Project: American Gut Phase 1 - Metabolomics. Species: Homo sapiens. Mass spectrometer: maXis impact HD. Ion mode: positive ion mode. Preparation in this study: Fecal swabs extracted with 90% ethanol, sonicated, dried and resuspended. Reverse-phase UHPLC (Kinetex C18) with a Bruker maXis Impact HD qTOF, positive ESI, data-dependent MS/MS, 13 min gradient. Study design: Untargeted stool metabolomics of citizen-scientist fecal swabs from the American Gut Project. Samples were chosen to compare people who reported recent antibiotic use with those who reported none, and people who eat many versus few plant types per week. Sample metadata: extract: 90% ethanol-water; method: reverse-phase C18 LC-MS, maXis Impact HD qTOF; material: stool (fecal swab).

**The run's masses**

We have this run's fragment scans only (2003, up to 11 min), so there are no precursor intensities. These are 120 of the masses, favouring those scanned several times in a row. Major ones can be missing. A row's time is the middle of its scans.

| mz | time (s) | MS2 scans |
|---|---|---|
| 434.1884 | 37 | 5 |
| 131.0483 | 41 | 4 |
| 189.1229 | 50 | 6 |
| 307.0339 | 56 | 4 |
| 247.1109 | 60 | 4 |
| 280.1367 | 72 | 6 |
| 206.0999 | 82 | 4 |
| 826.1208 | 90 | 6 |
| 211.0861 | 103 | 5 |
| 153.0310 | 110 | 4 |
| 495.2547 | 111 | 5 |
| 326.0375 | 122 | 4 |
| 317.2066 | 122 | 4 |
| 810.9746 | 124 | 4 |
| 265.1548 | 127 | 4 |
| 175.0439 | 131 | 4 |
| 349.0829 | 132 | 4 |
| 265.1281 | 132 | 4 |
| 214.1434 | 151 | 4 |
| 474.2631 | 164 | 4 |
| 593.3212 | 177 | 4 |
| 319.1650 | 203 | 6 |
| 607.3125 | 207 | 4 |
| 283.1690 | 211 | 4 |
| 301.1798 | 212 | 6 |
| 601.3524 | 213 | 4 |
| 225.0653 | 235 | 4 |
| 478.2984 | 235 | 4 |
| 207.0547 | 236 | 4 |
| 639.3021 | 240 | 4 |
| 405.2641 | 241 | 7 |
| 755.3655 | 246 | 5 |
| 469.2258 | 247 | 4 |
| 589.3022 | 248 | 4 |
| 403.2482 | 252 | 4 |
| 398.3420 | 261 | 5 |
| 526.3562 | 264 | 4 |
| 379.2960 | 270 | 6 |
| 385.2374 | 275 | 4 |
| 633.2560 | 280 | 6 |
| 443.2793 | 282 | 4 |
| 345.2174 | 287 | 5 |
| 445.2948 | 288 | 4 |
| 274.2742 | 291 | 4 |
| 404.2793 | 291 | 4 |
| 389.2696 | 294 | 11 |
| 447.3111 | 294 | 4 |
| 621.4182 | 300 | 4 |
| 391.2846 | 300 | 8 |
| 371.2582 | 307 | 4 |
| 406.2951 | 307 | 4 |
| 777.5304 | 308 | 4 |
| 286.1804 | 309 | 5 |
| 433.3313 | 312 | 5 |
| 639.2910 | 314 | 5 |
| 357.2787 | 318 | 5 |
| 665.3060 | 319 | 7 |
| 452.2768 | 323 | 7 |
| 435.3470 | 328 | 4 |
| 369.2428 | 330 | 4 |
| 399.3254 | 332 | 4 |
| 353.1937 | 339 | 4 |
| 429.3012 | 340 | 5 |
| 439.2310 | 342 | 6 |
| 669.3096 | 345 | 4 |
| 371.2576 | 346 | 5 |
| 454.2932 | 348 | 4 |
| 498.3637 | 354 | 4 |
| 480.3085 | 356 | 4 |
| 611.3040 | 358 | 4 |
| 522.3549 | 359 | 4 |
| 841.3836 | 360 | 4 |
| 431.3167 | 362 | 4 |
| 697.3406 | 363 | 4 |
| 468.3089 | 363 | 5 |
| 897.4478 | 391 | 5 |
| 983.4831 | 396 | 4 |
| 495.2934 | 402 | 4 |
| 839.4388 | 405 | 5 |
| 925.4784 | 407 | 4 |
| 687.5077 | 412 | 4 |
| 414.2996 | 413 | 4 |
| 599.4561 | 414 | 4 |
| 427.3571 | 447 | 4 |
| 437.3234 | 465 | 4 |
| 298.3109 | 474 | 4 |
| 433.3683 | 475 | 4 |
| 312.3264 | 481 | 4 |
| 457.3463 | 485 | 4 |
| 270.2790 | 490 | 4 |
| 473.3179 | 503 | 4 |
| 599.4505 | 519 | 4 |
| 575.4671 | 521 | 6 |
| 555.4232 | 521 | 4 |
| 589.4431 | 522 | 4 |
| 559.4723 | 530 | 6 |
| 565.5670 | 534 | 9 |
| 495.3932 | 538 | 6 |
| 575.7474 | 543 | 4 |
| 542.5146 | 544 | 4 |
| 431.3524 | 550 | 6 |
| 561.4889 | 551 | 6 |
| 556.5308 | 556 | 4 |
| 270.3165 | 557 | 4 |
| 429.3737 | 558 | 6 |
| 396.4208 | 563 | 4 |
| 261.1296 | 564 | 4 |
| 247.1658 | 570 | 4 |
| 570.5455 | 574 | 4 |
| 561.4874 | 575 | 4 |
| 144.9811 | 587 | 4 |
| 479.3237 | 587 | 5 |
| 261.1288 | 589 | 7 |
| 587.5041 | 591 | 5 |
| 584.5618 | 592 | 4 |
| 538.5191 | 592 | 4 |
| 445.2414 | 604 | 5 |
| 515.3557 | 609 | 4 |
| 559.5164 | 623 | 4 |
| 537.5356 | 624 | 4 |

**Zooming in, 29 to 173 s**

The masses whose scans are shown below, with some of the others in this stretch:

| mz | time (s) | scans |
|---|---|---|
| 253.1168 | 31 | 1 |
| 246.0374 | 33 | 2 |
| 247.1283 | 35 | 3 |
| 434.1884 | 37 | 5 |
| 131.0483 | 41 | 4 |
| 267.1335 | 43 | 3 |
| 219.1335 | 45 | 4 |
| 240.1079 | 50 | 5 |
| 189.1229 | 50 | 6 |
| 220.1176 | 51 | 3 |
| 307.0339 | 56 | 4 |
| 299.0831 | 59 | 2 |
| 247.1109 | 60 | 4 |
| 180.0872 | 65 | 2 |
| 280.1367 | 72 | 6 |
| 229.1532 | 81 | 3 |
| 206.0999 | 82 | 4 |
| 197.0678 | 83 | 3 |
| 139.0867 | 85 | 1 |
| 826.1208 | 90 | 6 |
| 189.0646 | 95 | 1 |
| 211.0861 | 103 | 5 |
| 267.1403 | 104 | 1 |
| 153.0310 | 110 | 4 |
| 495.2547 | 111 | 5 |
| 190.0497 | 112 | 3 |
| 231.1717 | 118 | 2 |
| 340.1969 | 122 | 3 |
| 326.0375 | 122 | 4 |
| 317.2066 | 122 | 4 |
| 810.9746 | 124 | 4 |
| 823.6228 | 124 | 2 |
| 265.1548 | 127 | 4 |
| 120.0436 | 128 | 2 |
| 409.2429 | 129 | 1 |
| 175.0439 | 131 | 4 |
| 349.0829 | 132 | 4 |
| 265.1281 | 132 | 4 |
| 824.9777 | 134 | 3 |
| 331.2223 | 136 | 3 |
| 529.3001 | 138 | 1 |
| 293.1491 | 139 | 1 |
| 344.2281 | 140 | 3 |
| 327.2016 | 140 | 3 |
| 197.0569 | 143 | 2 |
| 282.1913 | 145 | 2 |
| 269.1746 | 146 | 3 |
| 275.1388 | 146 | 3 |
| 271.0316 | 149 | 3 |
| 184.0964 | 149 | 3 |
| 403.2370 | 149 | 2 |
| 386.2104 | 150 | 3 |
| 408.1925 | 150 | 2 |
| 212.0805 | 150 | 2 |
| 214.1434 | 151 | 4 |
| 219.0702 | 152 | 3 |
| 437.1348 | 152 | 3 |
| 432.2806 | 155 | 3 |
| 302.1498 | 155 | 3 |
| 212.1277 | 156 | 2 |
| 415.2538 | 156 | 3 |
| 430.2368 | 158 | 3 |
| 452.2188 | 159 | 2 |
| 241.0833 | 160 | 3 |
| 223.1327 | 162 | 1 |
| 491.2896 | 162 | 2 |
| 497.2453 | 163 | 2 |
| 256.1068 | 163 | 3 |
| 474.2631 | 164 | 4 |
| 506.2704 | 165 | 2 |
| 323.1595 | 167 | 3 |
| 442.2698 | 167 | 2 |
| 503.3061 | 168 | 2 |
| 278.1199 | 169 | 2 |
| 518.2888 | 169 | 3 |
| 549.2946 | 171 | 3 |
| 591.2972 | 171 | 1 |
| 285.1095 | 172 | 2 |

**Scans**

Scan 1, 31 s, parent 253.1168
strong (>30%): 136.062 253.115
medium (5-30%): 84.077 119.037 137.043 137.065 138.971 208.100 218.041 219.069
Ranked ion formulas (unconfirmed): C12H17N2O4+ 0.40. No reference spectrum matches.

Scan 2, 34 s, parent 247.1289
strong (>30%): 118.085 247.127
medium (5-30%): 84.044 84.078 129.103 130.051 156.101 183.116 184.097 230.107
Ion C10H19N2O5+, likely [M+H]+ of C10H18N2O5; structure open.
Annotated peaks:
m/z 84.044 C4H6NO+
m/z 118.085 C5H12NO2+
m/z 129.103 C6H13N2O+
m/z 130.051 C8H6N2+•
m/z 156.101 C8H14NO2+
m/z 247.127 precursor
Chance of each structure for C10H18N2O5 [M+H]+:
gamma-glutamylvaline, CC(C)C(NC(=O)CCC(N)C(=O)O)C(=O)O, p=31%
2-amino-5-[[(1S)-1-carboxybutyl]amino]-5-oxopentanoic acid, CCCC(NC(=O)CCC(N)C(=O)O)C(=O)O, p=22%
H-glu-val-oh, CC(C)C(NC(=O)C(N)CCC(=O)O)C(=O)O, p=4%
something else, p=43%

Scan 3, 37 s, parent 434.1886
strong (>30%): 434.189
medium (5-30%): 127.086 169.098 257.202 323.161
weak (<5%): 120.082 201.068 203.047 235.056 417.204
Formula: undetermined. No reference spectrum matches.

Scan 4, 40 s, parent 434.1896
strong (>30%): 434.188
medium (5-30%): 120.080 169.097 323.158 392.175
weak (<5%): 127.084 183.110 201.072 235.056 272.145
Small ions: 120.080 C8H10N+. Often a marker: 120.080 (phenylalanine immonium); isomers are possible. Formula: undetermined. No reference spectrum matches.

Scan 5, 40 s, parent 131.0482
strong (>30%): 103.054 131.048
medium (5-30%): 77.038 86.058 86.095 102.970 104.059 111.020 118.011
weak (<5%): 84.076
Losses from the precursor: CO to 103.054. Small ions: 103.054 C8H7+, 77.038 C6H5+. Formula: undetermined. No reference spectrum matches.

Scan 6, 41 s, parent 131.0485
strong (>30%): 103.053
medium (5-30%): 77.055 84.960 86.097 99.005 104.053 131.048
Losses from the precursor: CO to 103.053. Small ions: 103.053 C8H7+. Formula: undetermined. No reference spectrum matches.

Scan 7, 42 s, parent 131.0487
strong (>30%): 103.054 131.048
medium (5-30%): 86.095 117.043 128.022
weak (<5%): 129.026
Losses from the precursor: CO to 103.054. Small ions: 103.054 C8H7+. Formula: undetermined. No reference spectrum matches.

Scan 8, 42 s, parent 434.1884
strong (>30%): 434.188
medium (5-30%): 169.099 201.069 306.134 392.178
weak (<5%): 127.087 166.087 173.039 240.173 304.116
Losses from the precursor: C2H2O to 392.178. Formula: undetermined. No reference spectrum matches.

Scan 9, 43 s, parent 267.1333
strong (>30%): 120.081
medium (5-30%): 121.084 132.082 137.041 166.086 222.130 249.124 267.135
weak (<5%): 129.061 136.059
Ion C13H19N2O4+, likely [M+H]+ of C13H18N2O4; structure open.
Annotated peaks:
m/z 120.081 C8H10N+
m/z 166.086 C9H12NO2+
m/z 267.135 precursor

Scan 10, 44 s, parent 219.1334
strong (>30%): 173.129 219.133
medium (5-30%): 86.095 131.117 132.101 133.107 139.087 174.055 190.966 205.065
Ion C9H19N2O4+, likely [M+H]+ of C9H18N2O4; structure open.

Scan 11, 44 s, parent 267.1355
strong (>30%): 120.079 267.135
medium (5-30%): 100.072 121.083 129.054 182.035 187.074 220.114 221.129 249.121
Losses from the precursor: CH2O2 to 221.129. Formula: undetermined. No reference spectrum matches.

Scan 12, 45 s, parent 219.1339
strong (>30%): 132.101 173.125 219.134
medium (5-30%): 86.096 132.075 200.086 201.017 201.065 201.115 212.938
Tentatively Serylleucine, CC(C)CC(NC(=O)C(N)CO)C(=O)O or a related isomer (C9H18N2O4, [M+H]+). Class: Carboxylic acids and derivatives.
Annotated peaks:
m/z 86.096 C5H12N+
m/z 132.101 C6H14NO2+
m/z 219.134 precursor

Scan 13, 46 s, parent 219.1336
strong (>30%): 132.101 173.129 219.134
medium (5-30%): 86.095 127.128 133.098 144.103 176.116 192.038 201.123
Tentatively Serylleucine, CC(C)CC(NC(=O)C(N)CO)C(=O)O or a related isomer (C9H18N2O4, [M+H]+).

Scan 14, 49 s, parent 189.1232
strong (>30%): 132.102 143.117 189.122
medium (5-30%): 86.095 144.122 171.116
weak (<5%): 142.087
Likely Gly-Leu, CC(C)CC(NC(=O)CN)C(=O)O or a close isomer (C8H16N2O3, [M+H]+). A better scan would help confirm this.
Annotated peaks:
m/z 86.095 C5H12N+
m/z 132.102 C6H14NO2+
m/z 143.117 C7H15N2O+
m/z 189.122 precursor

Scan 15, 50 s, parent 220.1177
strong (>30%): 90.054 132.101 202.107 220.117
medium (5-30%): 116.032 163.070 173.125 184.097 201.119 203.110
[M+H]+ of C9H17NO5; best candidate, uncertain: pantothenic acid, CC(C)(CO)C(O)C(=O)NCCC(=O)O.
Annotated peaks:
m/z 90.054 C3H8NO2+
m/z 132.101 C6H14NO2+
m/z 184.097 C9H14NO3+
m/z 202.107 C9H16NO4+
m/z 220.117 precursor
Chance of each structure for C9H17NO5 [M+H]+:
pantothenic acid, CC(C)(CO)C(O)C(=O)NCCC(=O)O, p=58%
something else, p=42%

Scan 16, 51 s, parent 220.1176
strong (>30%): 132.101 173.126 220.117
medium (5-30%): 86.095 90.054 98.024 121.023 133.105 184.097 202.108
[M+H]+ of C9H17NO5; best candidate, uncertain: pantothenic acid, CC(C)(CO)C(O)C(=O)NCCC(=O)O.

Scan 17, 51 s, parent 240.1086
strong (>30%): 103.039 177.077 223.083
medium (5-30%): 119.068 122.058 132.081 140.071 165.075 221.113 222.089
Tentative composition C9H14N5O3+.
Annotated peaks:
m/z 103.039 C4H7O3+
m/z 122.058 C5H6N4+•
m/z 140.071 C7H10NO2+
m/z 177.077 C8H9N4O+
m/z 223.083 C9H11N4O3+

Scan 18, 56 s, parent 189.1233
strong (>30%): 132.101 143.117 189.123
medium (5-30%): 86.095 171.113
Ion C8H17N2O3+, likely [M+H]+ of C8H16N2O3; structure open. A better scan would help confirm this.
Annotated peaks:
m/z 86.095 C5H12N+
m/z 132.101 C6H14NO2+
m/z 143.117 C7H15N2O+
m/z 189.123 precursor
Chance of each structure for C8H16N2O3 [M+H]+:
Gly-Ile, CCC(C)C(NC(=O)CN)C(=O)O, p=15%
something else, p=85%

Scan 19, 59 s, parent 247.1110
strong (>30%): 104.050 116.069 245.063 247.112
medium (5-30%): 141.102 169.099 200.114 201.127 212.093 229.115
Tentative composition C10H19N2O3S+. A better scan would help confirm this.

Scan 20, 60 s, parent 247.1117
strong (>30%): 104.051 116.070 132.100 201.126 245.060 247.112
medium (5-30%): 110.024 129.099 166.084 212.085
Tentative composition C10H19N2O3S+. A better scan would help confirm this.

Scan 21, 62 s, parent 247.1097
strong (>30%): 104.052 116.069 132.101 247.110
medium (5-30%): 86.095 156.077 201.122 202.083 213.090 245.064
Tentative composition C10H19N2O3S+. A better scan would help confirm this.

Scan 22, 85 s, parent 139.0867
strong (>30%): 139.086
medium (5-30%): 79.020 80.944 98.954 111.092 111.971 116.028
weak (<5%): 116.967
Tentative composition C7H11N2O+.

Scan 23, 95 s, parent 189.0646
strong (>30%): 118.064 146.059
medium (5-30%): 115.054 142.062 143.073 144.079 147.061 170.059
Tentative composition C10H9N2O2+. This spectrum alone may not be enough to confirm it.
Annotated peaks:
m/z 115.054 C9H7+
m/z 118.064 C8H8N+
m/z 146.059 C9H8NO+
Chance of each structure for C10H8N2O2 [M+H]+:
1,2-bis(isocyanatomethyl)benzene, O=C=NCc1ccccc1CN=C=O, p=9%
1,3-bis(isocyanatomethyl)benzene, O=C=NCc1cccc(CN=C=O)c1, p=6%
something else, p=85%

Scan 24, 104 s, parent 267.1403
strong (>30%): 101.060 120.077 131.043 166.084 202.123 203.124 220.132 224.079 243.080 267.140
Losses from the precursor: CH2O2 + H2O to 203.124. Formula: undetermined. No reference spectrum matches.

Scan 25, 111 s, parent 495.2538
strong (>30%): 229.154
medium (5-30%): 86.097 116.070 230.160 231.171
Tentative composition C22H35N6O7+. This spectrum alone may not be enough to confirm it.
Annotated peaks:
m/z 86.097 C5H12N+
m/z 116.070 C5H10NO2+
m/z 229.154 C11H21N2O3+
Chance of each structure for C22H34N6O7 [M+H]+:
NCC(=O)N1CCCC1C(=O)N1CCCC1C(=O)N1CCCC1C(=O)NC(CCC(N)=O)C(=O)O (in silico), p=12%
something else, p=88%

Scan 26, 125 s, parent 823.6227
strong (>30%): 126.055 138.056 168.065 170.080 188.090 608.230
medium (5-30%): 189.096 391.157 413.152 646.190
Small ions: 168.065 C8H10NO3+, 126.055 C6H8NO2+. Formula: undetermined. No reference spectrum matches.

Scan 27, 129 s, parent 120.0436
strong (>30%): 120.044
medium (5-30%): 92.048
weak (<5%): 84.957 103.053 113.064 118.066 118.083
Composition C7H6NO+; not identified further. A better scan would help confirm this.

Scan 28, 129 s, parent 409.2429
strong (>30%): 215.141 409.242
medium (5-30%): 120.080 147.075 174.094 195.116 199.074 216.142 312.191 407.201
Small ions: 147.075 C5H11N2O3+, 120.080 C8H10N+. Often a marker: 120.080 (phenylalanine immonium); isomers are possible. Formula: undetermined. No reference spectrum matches.

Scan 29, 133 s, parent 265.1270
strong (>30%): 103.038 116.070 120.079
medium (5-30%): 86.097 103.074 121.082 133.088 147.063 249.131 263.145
Losses from the precursor: C6H10O5 to 103.074. Small ions: 116.070 C5H10NO2+, 103.038 C4H7O3+, 86.097 C5H12N+. Often a marker: 86.097 (leucine or isoleucine immonium); isomers are possible. Formula: undetermined. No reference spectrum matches.

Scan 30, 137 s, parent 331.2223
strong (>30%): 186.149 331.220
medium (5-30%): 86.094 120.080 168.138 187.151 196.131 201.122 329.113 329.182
Tentative composition C16H31N2O5+.
Annotated peaks:
m/z 120.080 C8H10N+
m/z 168.138 C10H18NO+
m/z 186.149 C10H20NO2+
m/z 196.131 C11H18NO2+
m/z 201.122 C9H17N2O3+
m/z 331.220 precursor

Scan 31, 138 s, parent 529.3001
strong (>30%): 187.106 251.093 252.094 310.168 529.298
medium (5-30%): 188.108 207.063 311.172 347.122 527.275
Formula: undetermined. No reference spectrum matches.

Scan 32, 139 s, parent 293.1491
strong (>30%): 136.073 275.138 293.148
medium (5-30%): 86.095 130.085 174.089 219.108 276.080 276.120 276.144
Ion C15H21N2O4+, likely [M+H]+ of C15H20N2O4; structure open.
Annotated peaks:
m/z 275.138 C15H19N2O3+
m/z 293.148 precursor

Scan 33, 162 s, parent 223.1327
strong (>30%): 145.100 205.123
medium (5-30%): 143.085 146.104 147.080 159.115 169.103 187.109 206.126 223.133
Tentative composition C13H19O3+. This ion alone may not settle the call.
Annotated peaks:
m/z 143.085 C11H11+
m/z 145.100 C11H13+
m/z 147.080 C10H11O+
m/z 205.123 C13H17O2+
m/z 223.133 precursor

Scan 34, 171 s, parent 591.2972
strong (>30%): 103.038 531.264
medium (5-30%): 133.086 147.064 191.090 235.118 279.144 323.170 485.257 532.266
Small ions: 133.086 C6H13O3+, 103.038 C4H7O3+. Formula: undetermined. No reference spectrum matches.

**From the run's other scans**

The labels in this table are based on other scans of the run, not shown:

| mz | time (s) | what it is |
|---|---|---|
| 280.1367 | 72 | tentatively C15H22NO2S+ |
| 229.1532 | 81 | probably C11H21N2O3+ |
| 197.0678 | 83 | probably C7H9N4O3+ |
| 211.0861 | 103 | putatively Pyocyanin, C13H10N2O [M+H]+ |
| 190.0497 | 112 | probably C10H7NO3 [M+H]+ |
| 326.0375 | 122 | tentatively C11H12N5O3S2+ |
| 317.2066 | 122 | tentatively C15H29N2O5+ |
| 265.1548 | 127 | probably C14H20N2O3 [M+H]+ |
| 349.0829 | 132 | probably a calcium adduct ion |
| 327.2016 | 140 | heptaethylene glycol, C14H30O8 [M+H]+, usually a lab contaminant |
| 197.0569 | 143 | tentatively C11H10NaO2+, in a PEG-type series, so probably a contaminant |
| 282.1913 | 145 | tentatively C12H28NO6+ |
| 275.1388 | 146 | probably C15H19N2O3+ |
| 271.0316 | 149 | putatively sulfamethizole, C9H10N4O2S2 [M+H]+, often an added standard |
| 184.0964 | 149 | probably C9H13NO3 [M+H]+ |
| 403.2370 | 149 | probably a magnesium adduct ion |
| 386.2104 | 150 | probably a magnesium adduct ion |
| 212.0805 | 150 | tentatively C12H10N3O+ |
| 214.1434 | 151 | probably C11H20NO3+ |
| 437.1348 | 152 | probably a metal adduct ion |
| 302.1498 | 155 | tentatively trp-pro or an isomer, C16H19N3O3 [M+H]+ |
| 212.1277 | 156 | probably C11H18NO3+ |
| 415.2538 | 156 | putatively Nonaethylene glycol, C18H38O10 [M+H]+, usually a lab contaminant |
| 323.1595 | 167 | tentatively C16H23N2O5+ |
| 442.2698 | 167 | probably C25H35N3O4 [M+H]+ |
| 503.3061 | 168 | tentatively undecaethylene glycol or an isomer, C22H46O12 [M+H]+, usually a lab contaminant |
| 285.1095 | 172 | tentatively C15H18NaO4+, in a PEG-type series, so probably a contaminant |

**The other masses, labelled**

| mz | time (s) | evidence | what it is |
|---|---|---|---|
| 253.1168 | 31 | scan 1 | unknown |
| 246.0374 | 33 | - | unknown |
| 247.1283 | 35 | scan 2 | probably C10H18N2O5 [M+H]+ |
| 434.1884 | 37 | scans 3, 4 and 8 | unknown |
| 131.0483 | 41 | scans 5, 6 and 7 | unknown |
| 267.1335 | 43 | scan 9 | probably C13H18N2O4 [M+H]+ |
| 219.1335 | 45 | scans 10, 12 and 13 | tentatively Serylleucine or an isomer, C9H18N2O4 [M+H]+ |
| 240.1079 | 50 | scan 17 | tentatively C9H14N5O3+ |
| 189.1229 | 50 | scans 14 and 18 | likely Gly-Leu or an isomer, C8H16N2O3 [M+H]+ |
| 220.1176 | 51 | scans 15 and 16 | tentatively pantothenic acid, C9H17NO5 [M+H]+ |
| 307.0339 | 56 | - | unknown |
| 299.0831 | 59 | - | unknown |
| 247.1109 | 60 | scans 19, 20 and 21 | tentatively C10H19N2O3S+ |
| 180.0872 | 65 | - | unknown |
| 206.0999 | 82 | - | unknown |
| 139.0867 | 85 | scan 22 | tentatively C7H11N2O+ |
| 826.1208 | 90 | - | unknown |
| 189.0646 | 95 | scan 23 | tentatively C10H9N2O2+ |
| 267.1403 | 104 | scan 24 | unknown |
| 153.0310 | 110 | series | probably a PEG-type polymer or detergent, in a series with steps of C2H4O |
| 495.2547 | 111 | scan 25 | tentatively C22H35N6O7+ |
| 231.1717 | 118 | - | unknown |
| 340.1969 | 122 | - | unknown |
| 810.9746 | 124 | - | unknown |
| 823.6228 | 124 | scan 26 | unknown |
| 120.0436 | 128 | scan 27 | probably C7H6NO+ |
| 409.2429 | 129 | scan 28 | unknown |
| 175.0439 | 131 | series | probably a PEG-type polymer or detergent, in a series with steps of C2H4O |
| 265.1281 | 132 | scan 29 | unknown |
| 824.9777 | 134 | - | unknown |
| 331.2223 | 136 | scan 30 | tentatively C16H31N2O5+ |
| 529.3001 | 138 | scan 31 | unknown |
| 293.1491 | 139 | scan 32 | probably C15H20N2O4 [M+H]+ |
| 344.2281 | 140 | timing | probably [M+NH4]+ of the molecule that gives 327.2016 (heptaethylene glycol), usually a lab contaminant |
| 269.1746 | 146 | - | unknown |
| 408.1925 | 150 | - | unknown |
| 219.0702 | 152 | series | probably a PEG-type polymer or detergent, in a series with steps of C2H4O |
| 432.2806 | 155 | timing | probably [M+NH4]+ of the molecule that gives 415.2538 (putatively Nonaethylene glycol), usually a lab contaminant |
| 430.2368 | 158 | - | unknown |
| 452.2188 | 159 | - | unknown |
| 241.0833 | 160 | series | probably a PEG-type polymer or detergent, in a series with steps of C2H4O |
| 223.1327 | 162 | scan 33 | tentatively C13H19O3+ |
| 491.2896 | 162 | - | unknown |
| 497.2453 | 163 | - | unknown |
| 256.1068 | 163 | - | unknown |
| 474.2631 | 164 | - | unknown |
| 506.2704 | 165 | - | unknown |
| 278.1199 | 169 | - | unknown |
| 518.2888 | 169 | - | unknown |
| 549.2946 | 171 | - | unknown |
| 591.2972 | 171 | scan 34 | unknown |

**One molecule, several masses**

- At 140 s, 2 masses probably come from one molecule, heptaethylene glycol (C14H30O8), usually a lab contaminant: 327.2016 [M+H]+ and 344.2281 [M+NH4]+.
- At 156 s, 2 masses probably come from one molecule, putatively Nonaethylene glycol (C18H38O10), usually a lab contaminant: 415.2538 [M+H]+ and 432.2806 [M+NH4]+.